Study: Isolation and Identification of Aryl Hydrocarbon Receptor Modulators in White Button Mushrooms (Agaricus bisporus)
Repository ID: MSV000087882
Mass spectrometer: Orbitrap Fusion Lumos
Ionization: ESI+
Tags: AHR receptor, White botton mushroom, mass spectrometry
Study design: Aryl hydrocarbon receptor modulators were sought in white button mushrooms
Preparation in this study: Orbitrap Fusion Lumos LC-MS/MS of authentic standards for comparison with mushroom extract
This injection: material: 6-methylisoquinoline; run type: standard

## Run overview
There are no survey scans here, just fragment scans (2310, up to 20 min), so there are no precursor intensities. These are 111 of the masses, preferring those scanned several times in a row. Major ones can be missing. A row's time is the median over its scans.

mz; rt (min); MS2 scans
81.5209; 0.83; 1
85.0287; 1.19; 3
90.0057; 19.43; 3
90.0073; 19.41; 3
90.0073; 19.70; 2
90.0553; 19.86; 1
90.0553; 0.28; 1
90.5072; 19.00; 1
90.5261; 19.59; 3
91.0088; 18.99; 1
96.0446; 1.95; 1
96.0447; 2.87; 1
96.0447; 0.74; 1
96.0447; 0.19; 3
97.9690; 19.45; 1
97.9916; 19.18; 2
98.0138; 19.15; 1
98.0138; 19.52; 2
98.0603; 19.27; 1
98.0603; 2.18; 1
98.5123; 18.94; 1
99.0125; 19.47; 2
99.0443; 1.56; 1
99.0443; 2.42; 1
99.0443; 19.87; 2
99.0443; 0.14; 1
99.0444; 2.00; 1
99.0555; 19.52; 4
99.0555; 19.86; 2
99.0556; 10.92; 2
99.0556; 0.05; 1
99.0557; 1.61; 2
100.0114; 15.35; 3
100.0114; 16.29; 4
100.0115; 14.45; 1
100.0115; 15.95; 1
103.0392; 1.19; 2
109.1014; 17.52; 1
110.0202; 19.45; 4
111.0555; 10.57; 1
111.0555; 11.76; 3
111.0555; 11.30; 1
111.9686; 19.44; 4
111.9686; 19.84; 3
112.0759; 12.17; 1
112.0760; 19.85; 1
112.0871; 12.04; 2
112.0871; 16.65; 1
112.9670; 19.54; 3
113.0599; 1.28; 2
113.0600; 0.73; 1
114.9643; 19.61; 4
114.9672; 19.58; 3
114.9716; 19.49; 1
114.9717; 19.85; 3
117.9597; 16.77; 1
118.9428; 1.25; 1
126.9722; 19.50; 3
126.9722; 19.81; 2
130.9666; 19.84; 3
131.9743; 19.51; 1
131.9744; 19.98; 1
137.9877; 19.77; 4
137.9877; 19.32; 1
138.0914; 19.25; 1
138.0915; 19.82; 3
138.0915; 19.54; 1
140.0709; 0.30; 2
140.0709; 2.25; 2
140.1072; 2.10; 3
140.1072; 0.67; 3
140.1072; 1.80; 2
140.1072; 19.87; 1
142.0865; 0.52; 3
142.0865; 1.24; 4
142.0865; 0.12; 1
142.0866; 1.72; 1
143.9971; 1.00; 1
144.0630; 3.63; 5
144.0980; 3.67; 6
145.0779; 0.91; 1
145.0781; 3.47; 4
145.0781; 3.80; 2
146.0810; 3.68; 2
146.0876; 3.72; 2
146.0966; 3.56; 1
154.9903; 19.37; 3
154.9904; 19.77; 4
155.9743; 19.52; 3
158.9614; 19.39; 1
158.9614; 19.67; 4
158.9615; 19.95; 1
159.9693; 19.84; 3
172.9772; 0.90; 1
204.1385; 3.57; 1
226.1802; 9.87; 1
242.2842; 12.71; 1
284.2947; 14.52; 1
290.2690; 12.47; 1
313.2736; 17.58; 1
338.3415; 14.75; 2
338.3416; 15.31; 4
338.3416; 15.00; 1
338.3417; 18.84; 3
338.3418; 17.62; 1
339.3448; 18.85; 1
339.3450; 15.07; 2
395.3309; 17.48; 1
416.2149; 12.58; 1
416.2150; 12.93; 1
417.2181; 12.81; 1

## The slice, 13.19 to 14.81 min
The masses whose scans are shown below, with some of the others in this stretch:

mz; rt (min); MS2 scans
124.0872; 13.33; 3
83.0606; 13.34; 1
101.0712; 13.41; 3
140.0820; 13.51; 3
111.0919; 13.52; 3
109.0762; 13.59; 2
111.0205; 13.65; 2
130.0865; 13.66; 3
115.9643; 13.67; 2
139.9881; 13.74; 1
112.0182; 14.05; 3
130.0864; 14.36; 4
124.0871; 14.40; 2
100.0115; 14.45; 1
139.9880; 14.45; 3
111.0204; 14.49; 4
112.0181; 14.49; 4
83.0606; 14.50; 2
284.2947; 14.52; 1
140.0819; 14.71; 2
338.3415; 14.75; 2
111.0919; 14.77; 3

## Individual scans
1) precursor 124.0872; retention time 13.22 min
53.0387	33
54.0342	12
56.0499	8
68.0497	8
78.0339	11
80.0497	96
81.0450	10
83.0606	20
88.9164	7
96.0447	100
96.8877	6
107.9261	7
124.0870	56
Ion C6H10N3+, likely [M+H]+ of C6H9N3; structure open.
Candidates for C6H9N3 [M+H]+, with the chance of each:
  benzene-1,3,5-triamine, Nc1cc(N)cc(N)c1 12%
  2,5-dimethylpyrimidin-4-amine, Cc1ncc(C)c(N)n1 5%
  2-amino-4,6-dimethylpyrimidine, Cc1cc(C)nc(N)n1 4%
  other 79%
Peak formulas, by exact mass:
  124.0870 = C6H10N3+ (precursor)
  83.0606 = C4H7N2+
  81.0450 = C4H5N2+
  80.0497 = C5H6N+
  78.0339 = C5H4N+
  68.0497 = C4H6N+
  56.0499 = C3H6N+
  54.0342 = C3H4N+
  53.0387 = C4H5+

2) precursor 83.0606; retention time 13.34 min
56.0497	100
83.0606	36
Tentative composition C4H7N2+. May be an in-source fragment.
Peak formulas, by exact mass:
  83.0606 = C4H7N2+ (precursor)
  56.0497 = C3H6N+

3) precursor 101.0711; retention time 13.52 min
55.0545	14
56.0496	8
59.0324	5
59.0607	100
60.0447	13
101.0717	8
Ion C4H9N2O+, likely [M+H]+ of C4H8N2O; structure open. Class: Carboxylic acids and derivatives.
Candidates for C4H8N2O [M+H]+, with the chance of each:
  N-(1-aminoethylidene)acetamide, CC(=O)N=C(C)N 20%
  N-(methyliminomethyl)acetamide, CN=CNC(C)=O 5%
  other 75%
Peak formulas, by exact mass:
  101.0717 = C4H9N2O+ (precursor)
  60.0447 = C2H6NO+
  59.0607 = C2H7N2+
  56.0496 = C3H6N+

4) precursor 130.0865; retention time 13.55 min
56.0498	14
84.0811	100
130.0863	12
Ion C6H12NO2+, likely [M+H]+ of C6H11NO2; structure open. Class: Carboxylic acids and derivatives.
Candidates for C6H11NO2 [M+H]+, with the chance of each:
  Pipecolic acid, O=C(O)C1CCCCN1 34%
  other 66%
Peak formulas, by exact mass:
  130.0863 = C6H12NO2+ (precursor)
  84.0811 = C5H10N+
  56.0498 = C3H6N+

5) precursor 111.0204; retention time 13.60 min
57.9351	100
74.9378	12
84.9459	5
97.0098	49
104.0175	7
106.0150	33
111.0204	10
Likely inorganic or metal-containing ion. A better scan would help confirm this.

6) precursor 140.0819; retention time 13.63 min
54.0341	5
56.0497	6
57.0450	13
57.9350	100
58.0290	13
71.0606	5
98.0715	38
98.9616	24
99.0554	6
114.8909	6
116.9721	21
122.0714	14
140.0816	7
Ion C6H10N3O+, likely [M+H]+ of C6H9N3O; structure open. Much of the strong signal is not assigned to this ion.

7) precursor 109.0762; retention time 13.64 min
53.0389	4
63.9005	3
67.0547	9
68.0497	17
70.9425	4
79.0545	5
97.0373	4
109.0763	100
The ion is C6H9N2+. A better scan would help confirm this.
Peak formulas, by exact mass:
  109.0763 = C6H9N2+ (precursor)
  68.0497 = C4H6N+
  67.0547 = C5H7+
  53.0389 = C4H5+

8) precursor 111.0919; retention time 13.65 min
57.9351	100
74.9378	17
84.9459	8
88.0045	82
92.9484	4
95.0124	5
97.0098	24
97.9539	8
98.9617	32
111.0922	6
Tentative composition C6H11N2+. A better scan would help confirm this. Much of the strong signal is not assigned to this ion.

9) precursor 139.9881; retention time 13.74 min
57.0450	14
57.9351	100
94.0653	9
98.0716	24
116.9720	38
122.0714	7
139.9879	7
Likely inorganic or metal-containing ion.

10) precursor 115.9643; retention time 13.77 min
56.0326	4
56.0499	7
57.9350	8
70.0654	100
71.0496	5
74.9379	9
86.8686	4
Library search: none. No formula scored well.

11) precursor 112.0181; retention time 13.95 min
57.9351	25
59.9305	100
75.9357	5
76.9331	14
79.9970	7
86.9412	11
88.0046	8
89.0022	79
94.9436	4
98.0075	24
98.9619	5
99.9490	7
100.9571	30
Likely inorganic or metal-containing ion.

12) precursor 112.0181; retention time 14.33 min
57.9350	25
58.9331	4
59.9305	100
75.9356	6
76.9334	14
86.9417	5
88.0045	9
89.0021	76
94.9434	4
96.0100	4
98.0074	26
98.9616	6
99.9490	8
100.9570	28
Likely inorganic or metal-containing ion.

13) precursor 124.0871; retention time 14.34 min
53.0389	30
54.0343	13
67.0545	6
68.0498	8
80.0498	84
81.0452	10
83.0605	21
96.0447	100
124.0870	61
Ion C6H10N3+, likely [M+H]+ of C6H9N3; structure open.
Candidates for C6H9N3 [M+H]+, with the chance of each:
  benzene-1,3,5-triamine, Nc1cc(N)cc(N)c1 12%
  2,5-dimethylpyrimidin-4-amine, Cc1ncc(C)c(N)n1 5%
  2-amino-4,6-dimethylpyrimidine, Cc1cc(C)nc(N)n1 4%
  other 79%
Peak formulas, by exact mass:
  124.0870 = C6H10N3+ (precursor)
  83.0605 = C4H7N2+
  81.0452 = C4H5N2+
  80.0498 = C5H6N+
  68.0498 = C4H6N+
  67.0545 = C5H7+
  54.0343 = C3H4N+
  53.0389 = C4H5+

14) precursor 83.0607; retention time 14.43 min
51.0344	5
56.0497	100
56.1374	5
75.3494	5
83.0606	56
Tentative composition C4H7N2+. May be an in-source fragment.
Peak formulas, by exact mass:
  83.0606 = C4H7N2+ (precursor)
  56.0497 = C3H6N+

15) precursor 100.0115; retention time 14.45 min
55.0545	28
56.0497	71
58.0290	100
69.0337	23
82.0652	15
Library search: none. No formula scored well.

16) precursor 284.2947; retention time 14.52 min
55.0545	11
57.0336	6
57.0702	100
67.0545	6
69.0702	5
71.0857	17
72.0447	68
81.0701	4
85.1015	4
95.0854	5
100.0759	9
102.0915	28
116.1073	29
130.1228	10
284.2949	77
Tentatively N,N-dimethylhexadecanamide, CCCCCCCCCCCCCCCC(=O)N(C)C or a related isomer (C18H37NO, [M+H]+). Class: Fatty Acyls.
Peak formulas, by exact mass:
  284.2949 = C18H38NO+ (precursor)
  130.1228 = C7H16NO+
  116.1073 = C6H14NO+
  102.0915 = C5H12NO+
  100.0759 = C5H10NO+
  95.0854 = C7H11+
  85.1015 = C6H13+
  81.0701 = C6H9+
  72.0447 = C3H6NO+
  71.0857 = C5H11+
  69.0702 = C5H9+
  67.0545 = C5H7+
  57.0702 = C4H9+
  57.0336 = C3H5O+
  55.0545 = C4H7+

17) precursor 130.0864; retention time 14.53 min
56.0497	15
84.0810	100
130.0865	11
Ion C6H12NO2+, likely [M+H]+ of C6H11NO2; structure open. Class: Carboxylic acids and derivatives.
Candidates for C6H11NO2 [M+H]+, with the chance of each:
  Pipecolic acid, O=C(O)C1CCCCN1 34%
  other 66%
Peak formulas, by exact mass:
  130.0865 = C6H12NO2+ (precursor)
  84.0810 = C5H10N+
  56.0497 = C3H6N+

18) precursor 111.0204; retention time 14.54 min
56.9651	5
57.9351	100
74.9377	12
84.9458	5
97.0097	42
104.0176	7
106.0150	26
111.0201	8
Likely inorganic or metal-containing ion. A better scan would help confirm this.

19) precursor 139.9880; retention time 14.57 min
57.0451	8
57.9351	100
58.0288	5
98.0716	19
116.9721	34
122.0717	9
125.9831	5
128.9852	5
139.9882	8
Likely inorganic or metal-containing ion.

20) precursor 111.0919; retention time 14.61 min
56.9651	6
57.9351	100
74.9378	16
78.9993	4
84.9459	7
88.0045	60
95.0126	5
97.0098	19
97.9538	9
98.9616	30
Tentative composition C6H11N2+. A better scan would help confirm this. Much of the strong signal is not assigned to this ion.

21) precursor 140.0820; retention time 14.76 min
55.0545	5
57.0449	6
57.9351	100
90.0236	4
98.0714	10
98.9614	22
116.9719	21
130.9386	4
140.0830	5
Ion C6H10N3O+, likely [M+H]+ of C6H9N3O; structure open. Much of the strong signal is not assigned to this ion.

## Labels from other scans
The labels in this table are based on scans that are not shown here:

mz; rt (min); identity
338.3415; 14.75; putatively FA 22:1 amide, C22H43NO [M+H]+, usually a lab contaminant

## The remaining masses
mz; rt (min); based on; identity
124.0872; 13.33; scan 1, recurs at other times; probably C6H9N3 [M+H]+ (perhaps background, or a peak's tail)
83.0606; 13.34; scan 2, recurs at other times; tentatively C4H7N2+ (perhaps background, or a peak's tail)
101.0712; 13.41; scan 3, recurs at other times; probably C4H8N2O [M+H]+ (perhaps background, or a peak's tail)
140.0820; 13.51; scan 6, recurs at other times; probably C6H9N3O [M+H]+ (the spectrum may be mixed) (perhaps background, or a peak's tail)
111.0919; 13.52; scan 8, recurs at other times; tentatively C6H11N2+ (the spectrum may be mixed) (perhaps background, or a peak's tail)
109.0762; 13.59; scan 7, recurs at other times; probably C6H9N2+ (perhaps background, or a peak's tail)
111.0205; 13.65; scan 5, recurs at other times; probably an inorganic or metal-containing ion (perhaps background, or a peak's tail)
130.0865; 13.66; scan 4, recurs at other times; probably C6H11NO2 [M+H]+ (perhaps background, or a peak's tail)
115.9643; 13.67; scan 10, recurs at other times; unlabelled (perhaps background, or a peak's tail)
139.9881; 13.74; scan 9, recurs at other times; probably an inorganic or metal-containing ion (perhaps background, or a peak's tail)
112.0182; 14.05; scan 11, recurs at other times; probably an inorganic or metal-containing ion (perhaps background, or a peak's tail)
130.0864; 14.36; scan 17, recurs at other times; probably C6H11NO2 [M+H]+ (perhaps background, or a peak's tail)
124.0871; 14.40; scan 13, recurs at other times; probably C6H9N3 [M+H]+ (perhaps background, or a peak's tail)
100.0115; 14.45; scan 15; unlabelled
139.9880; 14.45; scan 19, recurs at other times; probably an inorganic or metal-containing ion (perhaps background, or a peak's tail)
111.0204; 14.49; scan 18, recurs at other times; probably an inorganic or metal-containing ion (perhaps background, or a peak's tail)
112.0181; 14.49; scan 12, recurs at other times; probably an inorganic or metal-containing ion (perhaps background, or a peak's tail)
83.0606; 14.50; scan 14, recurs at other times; tentatively C4H7N2+ (perhaps background, or a peak's tail)
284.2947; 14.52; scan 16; tentatively N,N-dimethylhexadecanamide or an isomer, C18H37NO [M+H]+, usually a lab contaminant
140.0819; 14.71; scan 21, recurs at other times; probably C6H9N3O [M+H]+ (the spectrum may be mixed) (perhaps background, or a peak's tail)
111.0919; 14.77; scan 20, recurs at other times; tentatively C6H11N2+ (the spectrum may be mixed) (perhaps background, or a peak's tail)